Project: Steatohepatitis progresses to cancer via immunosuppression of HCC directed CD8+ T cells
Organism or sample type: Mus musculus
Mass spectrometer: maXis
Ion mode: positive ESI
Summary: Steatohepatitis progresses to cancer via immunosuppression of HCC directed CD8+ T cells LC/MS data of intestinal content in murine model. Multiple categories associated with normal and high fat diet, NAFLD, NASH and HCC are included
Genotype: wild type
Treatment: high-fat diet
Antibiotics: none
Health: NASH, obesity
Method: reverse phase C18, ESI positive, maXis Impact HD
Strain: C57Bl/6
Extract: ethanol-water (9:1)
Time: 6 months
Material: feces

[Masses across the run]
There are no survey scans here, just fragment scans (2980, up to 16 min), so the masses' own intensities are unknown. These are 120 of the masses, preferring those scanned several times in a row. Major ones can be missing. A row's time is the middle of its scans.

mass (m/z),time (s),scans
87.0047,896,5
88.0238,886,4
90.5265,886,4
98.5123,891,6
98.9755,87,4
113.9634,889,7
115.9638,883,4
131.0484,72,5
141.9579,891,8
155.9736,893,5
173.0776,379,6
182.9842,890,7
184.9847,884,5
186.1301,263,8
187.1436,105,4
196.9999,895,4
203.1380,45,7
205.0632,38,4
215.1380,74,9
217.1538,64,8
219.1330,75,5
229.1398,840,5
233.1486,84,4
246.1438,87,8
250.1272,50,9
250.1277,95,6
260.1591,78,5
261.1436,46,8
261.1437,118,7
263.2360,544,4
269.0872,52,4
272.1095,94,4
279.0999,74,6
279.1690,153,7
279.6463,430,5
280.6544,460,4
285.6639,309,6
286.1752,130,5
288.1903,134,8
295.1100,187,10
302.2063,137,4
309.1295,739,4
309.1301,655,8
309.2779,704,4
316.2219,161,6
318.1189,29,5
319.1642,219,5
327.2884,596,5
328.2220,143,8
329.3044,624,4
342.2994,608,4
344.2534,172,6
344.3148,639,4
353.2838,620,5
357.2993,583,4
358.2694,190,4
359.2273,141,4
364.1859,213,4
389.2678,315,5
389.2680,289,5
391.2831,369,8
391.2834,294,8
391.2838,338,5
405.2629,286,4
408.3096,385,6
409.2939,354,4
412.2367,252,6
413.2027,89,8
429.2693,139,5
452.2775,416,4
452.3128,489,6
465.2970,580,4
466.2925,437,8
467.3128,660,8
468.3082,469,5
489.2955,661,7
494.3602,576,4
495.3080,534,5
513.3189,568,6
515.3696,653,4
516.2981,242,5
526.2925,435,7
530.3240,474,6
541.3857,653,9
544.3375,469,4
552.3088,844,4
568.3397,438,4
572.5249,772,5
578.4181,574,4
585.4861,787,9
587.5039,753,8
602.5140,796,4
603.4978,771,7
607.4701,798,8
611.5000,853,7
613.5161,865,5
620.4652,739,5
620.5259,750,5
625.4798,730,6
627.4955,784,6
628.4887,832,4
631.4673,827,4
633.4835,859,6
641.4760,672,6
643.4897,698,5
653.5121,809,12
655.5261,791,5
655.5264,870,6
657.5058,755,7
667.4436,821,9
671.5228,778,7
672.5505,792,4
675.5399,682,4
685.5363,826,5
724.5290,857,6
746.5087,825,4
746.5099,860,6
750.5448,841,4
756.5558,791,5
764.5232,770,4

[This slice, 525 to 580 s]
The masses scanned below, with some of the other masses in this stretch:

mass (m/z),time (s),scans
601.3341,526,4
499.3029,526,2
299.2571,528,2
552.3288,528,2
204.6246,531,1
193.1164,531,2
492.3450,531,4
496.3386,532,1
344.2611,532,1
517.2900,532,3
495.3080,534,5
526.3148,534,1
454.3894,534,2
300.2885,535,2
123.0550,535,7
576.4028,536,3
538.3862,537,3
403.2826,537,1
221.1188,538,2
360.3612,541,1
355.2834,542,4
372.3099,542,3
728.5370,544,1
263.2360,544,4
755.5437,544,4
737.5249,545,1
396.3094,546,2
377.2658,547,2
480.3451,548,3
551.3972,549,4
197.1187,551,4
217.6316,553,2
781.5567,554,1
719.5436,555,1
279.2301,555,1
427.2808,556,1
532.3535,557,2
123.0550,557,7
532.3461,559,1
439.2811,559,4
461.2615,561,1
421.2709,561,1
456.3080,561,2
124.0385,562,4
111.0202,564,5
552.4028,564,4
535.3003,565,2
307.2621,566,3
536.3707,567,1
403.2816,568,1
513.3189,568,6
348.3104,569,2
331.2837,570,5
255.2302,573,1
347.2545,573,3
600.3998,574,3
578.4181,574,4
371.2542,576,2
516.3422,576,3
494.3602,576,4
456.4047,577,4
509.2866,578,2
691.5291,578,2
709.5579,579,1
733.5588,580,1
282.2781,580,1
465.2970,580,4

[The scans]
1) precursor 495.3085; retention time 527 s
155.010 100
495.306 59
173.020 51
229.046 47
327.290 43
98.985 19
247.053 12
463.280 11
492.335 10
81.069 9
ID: Likely the lipid LPG O-18:2 (C24H47O8P, [M+H]+). (p = 0.70).
Peak assignments: 495.306 = C24H48O8P+ precursor; 463.280 = C23H44O7P+ (CH4O lost); 327.290 = C20H39O3+; 229.046 = C6H14O7P+; 173.020 = C3H10O6P+; 155.010 = C3H8O5P+; 98.985 = H4O4P+; 81.069 = C6H9+

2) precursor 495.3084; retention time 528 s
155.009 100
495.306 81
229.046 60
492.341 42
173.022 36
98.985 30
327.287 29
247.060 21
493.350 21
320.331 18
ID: Likely the lipid LPG O-18:2 (C24H47O8P, [M+H]+). (p = 0.70).
Peak assignments: 495.306 = C24H48O8P+ precursor; 327.287 = C20H39O3+; 229.046 = C6H14O7P+; 155.009 = C3H8O5P+; 98.985 = H4O4P+

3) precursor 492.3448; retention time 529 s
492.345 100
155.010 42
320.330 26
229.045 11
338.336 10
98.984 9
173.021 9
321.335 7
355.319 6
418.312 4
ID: Ion C25H51NO6P+, likely [M+H]+ of C25H50NO6P; structure open. (p = 0.74). Class: Glycerophospholipids.
Peak assignments: 492.345 = C25H51NO6P+ precursor; 355.319 = C22H43O3+; 320.330 = C22H42N+; 173.021 = C3H10O6P+; 155.010 = C3H8O5P+; 98.984 = H4O4P+

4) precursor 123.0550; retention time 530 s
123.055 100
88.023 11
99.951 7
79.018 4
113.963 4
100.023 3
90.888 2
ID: Ion C6H7N2O+, likely [M+H]+ of C6H6N2O; structure open.

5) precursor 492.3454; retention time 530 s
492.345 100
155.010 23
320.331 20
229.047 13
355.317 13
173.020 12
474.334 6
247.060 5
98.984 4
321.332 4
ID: A weak lead: LPE O-20:2, C25H50NO6P, [M+H]+. This scan alone may not settle the call. (p = 0.54).
Peak assignments: 492.345 = C25H51NO6P+ precursor; 474.334 = C25H49NO5P+ (H2O lost); 355.317 = C22H43O3+; 320.331 = C22H42N+; 173.020 = C3H10O6P+; 155.010 = C3H8O5P+; 98.984 = H4O4P+

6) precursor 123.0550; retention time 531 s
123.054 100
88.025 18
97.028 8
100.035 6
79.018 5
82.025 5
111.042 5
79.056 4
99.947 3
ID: Ion formula probably C6H7N2O+. This scan alone may not settle the call.

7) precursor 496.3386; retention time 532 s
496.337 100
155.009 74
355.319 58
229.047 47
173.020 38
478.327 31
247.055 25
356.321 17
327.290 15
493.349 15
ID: lysophosphatidylethanolamine; LPE 19:0; C24H50NO7P; [M+H]+.
Peak assignments: 496.337 = C24H51NO7P+ precursor; 478.327 = C24H49NO6P+ (H2O lost); 355.319 = C22H43O3+; 327.290 = C20H39O3+; 173.020 = C3H10O6P+; 155.009 = C3H8O5P+

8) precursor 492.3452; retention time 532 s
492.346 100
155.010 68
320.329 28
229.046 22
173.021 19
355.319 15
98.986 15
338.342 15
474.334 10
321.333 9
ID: Ion C25H51NO6P+, likely [M+H]+ of C25H50NO6P; structure open. (p = 0.78). Class: Glycerophospholipids. This scan alone may not settle the call.
Peak assignments: 492.346 = C25H51NO6P+ precursor; 474.334 = C25H49NO5P+ (H2O lost); 355.319 = C22H43O3+; 338.342 = C22H44NO+; 320.329 = C22H42N+; 173.021 = C3H10O6P+; 155.010 = C3H8O5P+

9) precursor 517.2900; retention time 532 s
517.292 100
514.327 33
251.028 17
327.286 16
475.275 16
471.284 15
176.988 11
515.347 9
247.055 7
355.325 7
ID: Comes out with scan 1, and the two masses fit one molecule, C24H47O8P, as [M+H]+ there and [M+Na]+ here. That would make the ion C24H47NaO8P+.

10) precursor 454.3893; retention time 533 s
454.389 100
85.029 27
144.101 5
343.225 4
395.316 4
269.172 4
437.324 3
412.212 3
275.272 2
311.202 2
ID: [M+H]+ of CAR 20:1, C27H51NO4 (rule-based lipid annotation).
Peak assignments: 454.389 = C27H52NO4+ precursor; 395.316 = C24H43O4+ (C3H9N lost); 275.272 = C20H35+; 269.172 = C15H25O4+; 144.101 = C7H14NO2+; 85.029 = C4H5O2+

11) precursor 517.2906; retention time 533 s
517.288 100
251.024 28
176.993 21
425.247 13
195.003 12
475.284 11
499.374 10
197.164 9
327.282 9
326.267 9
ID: Comes out with scan 1, and together they fit one molecule, C24H47O8P, as [M+H]+ there and [M+Na]+ here. So this ion is probably C24H47NaO8P+.

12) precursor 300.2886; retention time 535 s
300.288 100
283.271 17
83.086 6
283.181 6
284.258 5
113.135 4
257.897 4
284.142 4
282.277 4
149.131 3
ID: Ion formula probably C18H38NO2+.

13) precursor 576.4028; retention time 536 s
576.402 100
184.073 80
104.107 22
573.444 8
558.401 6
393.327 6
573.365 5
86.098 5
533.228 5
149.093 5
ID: lysophosphatidylcholine; LPC 22:2; C30H58NO7P; [M+H]+.
Peak assignments: 576.402 = C30H59NO7P+ precursor; 184.073 = C5H15NO4P+; 104.107 = C5H14NO+

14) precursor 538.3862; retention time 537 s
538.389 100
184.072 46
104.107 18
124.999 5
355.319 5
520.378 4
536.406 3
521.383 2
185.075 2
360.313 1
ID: [M+H]+ of LPC 19:0, C27H56NO7P (rule-based lipid annotation).
Peak assignments: 538.389 = C27H57NO7P+ precursor; 520.378 = C27H55NO6P+ (H2O lost); 355.319 = C22H43O3+; 184.072 = C5H15NO4P+; 124.999 = C2H6O4P+; 104.107 = C5H14NO+

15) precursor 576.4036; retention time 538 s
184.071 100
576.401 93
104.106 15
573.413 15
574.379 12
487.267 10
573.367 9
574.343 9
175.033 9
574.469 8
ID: Fragments are those of a lysophosphatidylcholine. Mass fits LPC 22:2, C30H58NO7P, as [M+H]+.
Peak assignments: 576.401 = C30H59NO7P+ precursor; 184.071 = C5H15NO4P+; 104.106 = C5H14NO+

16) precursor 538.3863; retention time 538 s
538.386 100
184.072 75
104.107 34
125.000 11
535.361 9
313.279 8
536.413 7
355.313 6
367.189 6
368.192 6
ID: LPC 19:0, C27H56NO7P, [M+H]+; lysophosphatidylcholine by its class-specific fragments. Branching and the place of the chain on the backbone are not determined.
Peak assignments: 538.386 = C27H57NO7P+ precursor; 367.189 = C16H32O7P+; 184.072 = C5H15NO4P+; 125.000 = C2H6O4P+; 104.107 = C5H14NO+

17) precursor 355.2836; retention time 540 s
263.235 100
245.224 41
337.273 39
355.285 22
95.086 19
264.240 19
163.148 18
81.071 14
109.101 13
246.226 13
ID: Level 3: C21H38O4 | [M+H]+ | MG 18:2 or isomer. Compound class: monoacylglycerol.
Peak assignments: 355.285 = C21H39O4+ precursor; 337.273 = C21H37O3+ (H2O lost); 263.235 = C18H31O+ (C3H8O3 lost); 245.224 = C18H29+; 163.148 = C12H19+; 109.101 = C8H13+; 95.086 = C7H11+; 81.071 = C6H9+

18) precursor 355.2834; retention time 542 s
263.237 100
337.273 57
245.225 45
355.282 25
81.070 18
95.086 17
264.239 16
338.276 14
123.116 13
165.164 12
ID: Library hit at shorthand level: MG 18:2 | C21H38O4 | [M+H]+. Class: monoacylglycerol.
Peak assignments: 355.282 = C21H39O4+ precursor; 337.273 = C21H37O3+ (H2O lost); 263.237 = C18H31O+ (C3H8O3 lost); 245.225 = C18H29+; 165.164 = C12H21+; 123.116 = C9H15+; 95.086 = C7H11+; 81.070 = C6H9+

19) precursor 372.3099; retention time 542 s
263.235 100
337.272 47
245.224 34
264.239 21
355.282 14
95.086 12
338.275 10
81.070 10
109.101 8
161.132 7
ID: Comes out with scan 18, and the two masses fit one molecule, C21H38O4, as [M+H]+ there and [M+NH4]+ here. So this ion is probably C21H42NO4+.
Peak assignments: 355.282 = C21H39O4+ (NH3 lost); 337.272 = C21H37O3+ (H2O + NH3 lost); 263.235 = C18H31O+; 245.224 = C18H29+; 161.132 = C12H17+; 109.101 = C8H13+; 95.086 = C7H11+; 81.070 = C6H9+

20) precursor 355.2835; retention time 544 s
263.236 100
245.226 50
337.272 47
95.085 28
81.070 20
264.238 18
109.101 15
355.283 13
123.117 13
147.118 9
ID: [M+H]+ of MG 18:2, C21H38O4; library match, given at the level the spectrum supports. Compound class: monoacylglycerol.
Peak assignments: 355.283 = C21H39O4+ precursor; 337.272 = C21H37O3+ (H2O lost); 263.236 = C18H31O+ (C3H8O3 lost); 245.226 = C18H29+; 123.117 = C9H15+; 109.101 = C8H13+; 95.085 = C7H11+; 81.070 = C6H9+

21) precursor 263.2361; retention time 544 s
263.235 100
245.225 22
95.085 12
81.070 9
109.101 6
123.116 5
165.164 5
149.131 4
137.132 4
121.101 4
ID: Ion formula C18H31O+; adduct and structure open. (p = 1.00). Class: Fatty Acyls. May be an in-source fragment.
Peak assignments: 263.235 = C18H31O+ precursor; 245.225 = C18H29+ (H2O lost); 165.164 = C12H21+ (C6H10O lost); 149.131 = C11H17+; 137.132 = C10H17+; 123.116 = C9H15+; 121.101 = C9H13+; 109.101 = C8H13+; 95.085 = C7H11+; 81.070 = C6H9+

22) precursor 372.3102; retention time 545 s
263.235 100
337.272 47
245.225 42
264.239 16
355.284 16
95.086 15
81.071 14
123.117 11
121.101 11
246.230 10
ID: Comes out with scan 18, and together they fit one molecule, C21H38O4, as [M+H]+ there and [M+NH4]+ here. The ion is then C21H42NO4+.
Peak assignments: 355.284 = C21H39O4+ (NH3 lost); 337.272 = C21H37O3+ (H2O + NH3 lost); 263.235 = C18H31O+; 245.225 = C18H29+; 123.117 = C9H15+; 121.101 = C9H13+; 95.086 = C7H11+; 81.071 = C6H9+

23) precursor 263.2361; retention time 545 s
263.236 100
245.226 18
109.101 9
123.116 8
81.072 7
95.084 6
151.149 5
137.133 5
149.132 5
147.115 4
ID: Ion formula C18H31O+; adduct and structure open. (p = 1.00). Class: Fatty Acyls. May be an in-source fragment.
Peak assignments: 263.236 = C18H31O+ precursor; 245.226 = C18H29+ (H2O lost); 151.149 = C11H19+; 149.132 = C11H17+; 147.115 = C11H15+; 137.133 = C10H17+; 123.116 = C9H15+; 109.101 = C8H13+

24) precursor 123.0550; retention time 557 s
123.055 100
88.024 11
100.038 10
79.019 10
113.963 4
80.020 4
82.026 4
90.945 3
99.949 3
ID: Ion formula probably C6H7N2O+. This scan alone may not settle the call.

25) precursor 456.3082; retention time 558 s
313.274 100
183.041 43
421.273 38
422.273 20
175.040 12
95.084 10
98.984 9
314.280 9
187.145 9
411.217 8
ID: Ion formula C21H47NO7P+; adduct and structure open. This ion alone may not settle the call. (p = 0.93).
Peak assignments: 421.273 = C21H42O6P+ (H2O + NH3 lost); 313.274 = C19H37O3+; 183.041 = C5H12O5P+; 98.984 = H4O4P+; 95.084 = C7H11+

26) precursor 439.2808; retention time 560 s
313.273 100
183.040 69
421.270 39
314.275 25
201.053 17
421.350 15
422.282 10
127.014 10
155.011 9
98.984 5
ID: [M+H]+ of C21H43O7P; a weak lead is CCCCCCCCCCCCCCCC(=O)OCC(O)COP(=O)(O)OCC or something close to it. (p = 0.64). Class: Glycerophospholipids.
Peak assignments: 421.270 = C21H42O6P+ (H2O lost); 313.273 = C19H37O3+; 183.040 = C5H12O5P+; 127.014 = C2H8O4P+; 98.984 = H4O4P+

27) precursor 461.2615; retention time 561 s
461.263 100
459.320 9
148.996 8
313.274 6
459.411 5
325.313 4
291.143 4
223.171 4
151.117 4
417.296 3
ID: Comes out with scan 26, and together they fit one molecule, C21H43O7P, as [M+H]+ there and [M+Na]+ here. That would make the ion C21H43NaO7P+.

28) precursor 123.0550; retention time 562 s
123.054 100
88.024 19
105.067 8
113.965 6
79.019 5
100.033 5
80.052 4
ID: Ion formula probably C6H7N2O+. The call may need more than this one scan.

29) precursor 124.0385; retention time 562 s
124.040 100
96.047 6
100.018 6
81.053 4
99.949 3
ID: Ion formula probably C6H6NO2+.

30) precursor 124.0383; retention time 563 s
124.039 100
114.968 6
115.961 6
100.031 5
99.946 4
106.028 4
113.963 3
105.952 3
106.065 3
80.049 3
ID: Ion formula probably C6H6NO2+. This scan alone may not settle the call.

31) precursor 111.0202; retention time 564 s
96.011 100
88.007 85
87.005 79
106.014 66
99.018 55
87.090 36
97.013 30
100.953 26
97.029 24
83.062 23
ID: Not annotated.

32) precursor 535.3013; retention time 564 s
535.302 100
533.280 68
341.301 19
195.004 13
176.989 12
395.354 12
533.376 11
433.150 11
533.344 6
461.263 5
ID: Ion formula probably C24H49NaO9P+. This scan alone may not settle the call.

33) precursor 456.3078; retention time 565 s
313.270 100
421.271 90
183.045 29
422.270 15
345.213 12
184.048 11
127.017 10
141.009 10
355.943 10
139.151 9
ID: Elutes with scan 26, and the two masses fit one molecule, C21H43O7P, as [M+H]+ there and [M+NH4]+ here. Without that clue: Mass differences fit H2O + NH3 to 421.271.

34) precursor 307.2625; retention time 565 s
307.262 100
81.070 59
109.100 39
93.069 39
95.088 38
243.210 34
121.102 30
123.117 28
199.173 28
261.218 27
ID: Ion formula C20H35O2+; adduct and structure open.

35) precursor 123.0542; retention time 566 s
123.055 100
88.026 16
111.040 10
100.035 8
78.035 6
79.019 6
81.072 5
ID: Ion formula probably C6H7N2O+. This scan alone may not settle the call.

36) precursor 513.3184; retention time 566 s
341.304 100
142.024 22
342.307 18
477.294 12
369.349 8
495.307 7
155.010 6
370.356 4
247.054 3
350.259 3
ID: A weak lead: LPG 18:0, C24H49O9P, [M+H]+. (p = 0.65).
Peak assignments: 495.307 = C24H48O8P+ (H2O lost); 477.294 = C24H46O7P+ (2 H2O lost); 341.304 = C21H41O3+; 155.010 = C3H8O5P+

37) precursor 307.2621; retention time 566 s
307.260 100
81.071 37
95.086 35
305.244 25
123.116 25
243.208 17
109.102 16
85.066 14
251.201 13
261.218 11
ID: A weak lead: FA 18:3 ethyl ester, C20H34O2, [M+H]+. (p = 0.58).
Peak assignments: 307.260 = C20H35O2+ precursor; 261.218 = C18H29O+ (C2H6O lost); 251.201 = C16H27O2+ (C4H8 lost); 243.208 = C18H27+; 123.116 = C9H15+; 109.102 = C8H13+; 95.086 = C7H11+; 81.071 = C6H9+

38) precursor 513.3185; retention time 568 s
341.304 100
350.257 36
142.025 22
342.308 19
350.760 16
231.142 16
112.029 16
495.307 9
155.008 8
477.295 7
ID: Likely the lipid LPG 18:0 (C24H49O9P, [M+H]+). (p = 0.88).
Peak assignments: 495.307 = C24H48O8P+ (H2O lost); 477.295 = C24H46O7P+ (2 H2O lost); 341.304 = C21H41O3+; 155.008 = C3H8O5P+

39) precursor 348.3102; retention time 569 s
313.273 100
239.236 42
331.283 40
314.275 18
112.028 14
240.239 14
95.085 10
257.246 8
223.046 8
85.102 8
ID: [M+NH4]+ of C19H38O4. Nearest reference: MG 16:0; the fit is partial. (monoacylglycerol).
Peak assignments: 331.283 = C19H39O4+ (NH3 lost); 313.273 = C19H37O3+ (H2O + NH3 lost); 257.246 = C16H33O2+ (C3H9NO2 lost); 239.236 = C16H31O+; 95.085 = C7H11+; 85.102 = C6H13+

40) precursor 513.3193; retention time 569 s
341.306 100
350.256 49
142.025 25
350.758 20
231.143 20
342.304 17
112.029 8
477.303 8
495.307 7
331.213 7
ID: Likely the lipid LPG 18:0 (C24H49O9P, [M+H]+). (p = 0.88).
Peak assignments: 495.307 = C24H48O8P+ (H2O lost); 341.306 = C21H41O3+; 331.213 = C17H31O6+

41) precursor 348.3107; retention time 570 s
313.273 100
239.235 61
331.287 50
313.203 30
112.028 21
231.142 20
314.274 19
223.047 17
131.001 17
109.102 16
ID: Ion formula C19H42NO4+; adduct and structure open.

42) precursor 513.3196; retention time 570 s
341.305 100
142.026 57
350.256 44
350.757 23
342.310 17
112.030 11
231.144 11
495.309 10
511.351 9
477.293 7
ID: Likely the lipid LPG 18:0 (C24H49O9P, [M+H]+). (p = 0.88).
Peak assignments: 495.309 = C24H48O8P+ (H2O lost); 477.293 = C24H46O7P+ (2 H2O lost); 341.305 = C21H41O3+

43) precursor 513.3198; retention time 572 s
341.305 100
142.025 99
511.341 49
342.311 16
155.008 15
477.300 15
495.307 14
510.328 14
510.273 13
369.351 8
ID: A weak lead: LPG 18:0, C24H49O9P, [M+H]+. (p = 0.62).
Peak assignments: 495.307 = C24H48O8P+ (H2O lost); 477.300 = C24H46O7P+ (2 H2O lost); 341.305 = C21H41O3+

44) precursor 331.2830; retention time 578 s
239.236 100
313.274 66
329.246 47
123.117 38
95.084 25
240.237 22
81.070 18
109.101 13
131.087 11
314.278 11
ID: Appears at about the same time as scan 39, and the two masses fit one molecule, C19H38O4, as [M+NH4]+ there and [M+H]+ here. A weak lead: MG 16:0, C19H38O4, [M+H]+. (p = 0.63).
Peak assignments: 313.274 = C19H37O3+ (H2O lost); 239.236 = C16H31O+ (C3H8O3 lost); 123.117 = C9H15+; 109.101 = C8H13+; 95.084 = C7H11+; 81.070 = C6H9+

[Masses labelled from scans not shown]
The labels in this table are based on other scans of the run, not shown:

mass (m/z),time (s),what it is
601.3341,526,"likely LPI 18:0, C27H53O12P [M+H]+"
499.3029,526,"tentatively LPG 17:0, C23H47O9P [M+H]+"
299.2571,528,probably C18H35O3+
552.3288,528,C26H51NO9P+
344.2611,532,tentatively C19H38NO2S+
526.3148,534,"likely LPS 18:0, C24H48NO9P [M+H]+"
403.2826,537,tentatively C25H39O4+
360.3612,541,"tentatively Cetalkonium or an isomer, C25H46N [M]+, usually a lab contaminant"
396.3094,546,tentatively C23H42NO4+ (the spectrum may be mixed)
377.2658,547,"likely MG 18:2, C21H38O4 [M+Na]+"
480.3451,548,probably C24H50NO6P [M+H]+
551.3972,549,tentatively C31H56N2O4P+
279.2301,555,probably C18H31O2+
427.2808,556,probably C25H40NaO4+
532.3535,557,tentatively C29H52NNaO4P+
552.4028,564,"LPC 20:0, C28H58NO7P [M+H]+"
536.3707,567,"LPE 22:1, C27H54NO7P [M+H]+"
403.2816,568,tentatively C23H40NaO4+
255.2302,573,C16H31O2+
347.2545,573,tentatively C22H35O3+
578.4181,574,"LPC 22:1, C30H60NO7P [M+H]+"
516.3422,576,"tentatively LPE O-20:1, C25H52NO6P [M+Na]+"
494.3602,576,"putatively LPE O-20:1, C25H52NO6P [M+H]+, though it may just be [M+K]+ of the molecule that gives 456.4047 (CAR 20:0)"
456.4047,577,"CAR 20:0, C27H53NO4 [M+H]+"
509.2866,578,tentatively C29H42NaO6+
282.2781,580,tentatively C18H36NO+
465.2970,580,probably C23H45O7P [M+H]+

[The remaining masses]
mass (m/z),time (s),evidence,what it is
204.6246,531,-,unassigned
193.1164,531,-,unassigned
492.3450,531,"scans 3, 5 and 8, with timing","tentatively LPE O-20:2, C25H50NO6P [M+H]+, though it may just be [M+K]+ of the molecule that gives 454.3894 (CAR 20:1)"
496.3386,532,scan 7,"LPE 19:0, C24H50NO7P [M+H]+"
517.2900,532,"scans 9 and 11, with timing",probably [M+Na]+ of the molecule that gives 495.3080 (likely LPG O-18:2)
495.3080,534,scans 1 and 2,"likely LPG O-18:2, C24H47O8P [M+H]+"
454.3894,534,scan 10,"CAR 20:1, C27H51NO4 [M+H]+"
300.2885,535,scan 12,tentatively C18H38NO2+
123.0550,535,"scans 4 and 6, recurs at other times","probably C6H6N2O [M+H]+ (perhaps background, or a peak's tail)"
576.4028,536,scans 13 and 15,"LPC 22:2, C30H58NO7P [M+H]+"
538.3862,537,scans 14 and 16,"LPC 19:0, C27H56NO7P [M+H]+"
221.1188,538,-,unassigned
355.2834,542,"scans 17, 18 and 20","putatively MG 18:2, C21H38O4 [M+H]+"
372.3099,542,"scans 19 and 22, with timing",probably [M+NH4]+ of the molecule that gives 355.2834 (putatively MG 18:2)
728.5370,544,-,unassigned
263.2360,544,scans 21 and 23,C18H31O+
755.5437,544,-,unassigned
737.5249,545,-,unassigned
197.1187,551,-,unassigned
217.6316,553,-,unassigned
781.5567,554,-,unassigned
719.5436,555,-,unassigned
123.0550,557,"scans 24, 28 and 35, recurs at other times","tentatively C6H7N2O+ (perhaps background, or a peak's tail)"
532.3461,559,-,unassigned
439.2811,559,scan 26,"tentatively CCCCCCCCCCCCCCCC(=O)OCC(O)COP(=O)(O)OCC or an isomer, C21H43O7P [M+H]+"
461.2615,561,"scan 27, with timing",probably [M+Na]+ of the molecule that gives 439.2811 (tentatively CCCCCCCCCCCCCCCC(=O)OCC(O)COP(=O)(O)OCC or an isomer)
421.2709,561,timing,probably [M+H-H2O]+ of the molecule that gives 439.2811 (tentatively CCCCCCCCCCCCCCCC(=O)OCC(O)COP(=O)(O)OCC or an isomer)
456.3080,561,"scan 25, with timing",probably [M+NH4]+ of the molecule that gives 439.2811 (tentatively CCCCCCCCCCCCCCCC(=O)OCC(O)COP(=O)(O)OCC or an isomer)
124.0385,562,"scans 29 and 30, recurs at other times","tentatively C6H6NO2+ (perhaps background, or a peak's tail)"
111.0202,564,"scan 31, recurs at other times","unassigned (perhaps background, or a peak's tail)"
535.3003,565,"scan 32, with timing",probably [M+Na]+ of the molecule that gives 513.3189 (likely LPG 18:0)
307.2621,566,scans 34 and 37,"tentatively FA 18:3 ethyl ester, C20H34O2 [M+H]+"
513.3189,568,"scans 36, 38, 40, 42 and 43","likely LPG 18:0, C24H49O9P [M+H]+"
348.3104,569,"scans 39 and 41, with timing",probably [M+NH4]+ of the molecule that gives 331.2837 (tentatively MG 16:0)
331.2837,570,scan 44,"tentatively MG 16:0, C19H38O4 [M+H]+"
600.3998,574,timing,probably [M+Na]+ of the molecule that gives 578.4181 (LPC 22:1)
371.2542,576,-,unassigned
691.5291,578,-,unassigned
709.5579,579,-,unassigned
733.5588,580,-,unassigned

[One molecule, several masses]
- At 534 s, 2 masses probably come from one molecule, likely LPG O-18:2 (C24H47O8P): 495.3080 [M+H]+ and 517.2900 [M+Na]+.
- At 542 s, 2 masses probably come from one molecule, putatively MG 18:2 (C21H38O4): 355.2834 [M+H]+ and 372.3099 [M+NH4]+.
- At 559 s, 4 masses probably come from one molecule, tentatively CCCCCCCCCCCCCCCC(=O)OCC(O)COP(=O)(O)OCC or an isomer (C21H43O7P): 439.2811 [M+H]+, 461.2615 [M+Na]+, 456.3080 [M+NH4]+ and 421.2709 [M+H-H2O]+.
- At 568 s, 2 masses probably come from one molecule, likely LPG 18:0 (C24H49O9P): 513.3189 [M+H]+ and 535.3003 [M+Na]+.
- At 570 s, 2 masses probably come from one molecule, tentatively MG 16:0 (C19H38O4): 331.2837 [M+H]+ and 348.3104 [M+NH4]+.
- At 574 s, 2 masses probably come from one molecule, LPC 22:1 (C30H60NO7P): 578.4181 [M+H]+ and 600.3998 [M+Na]+.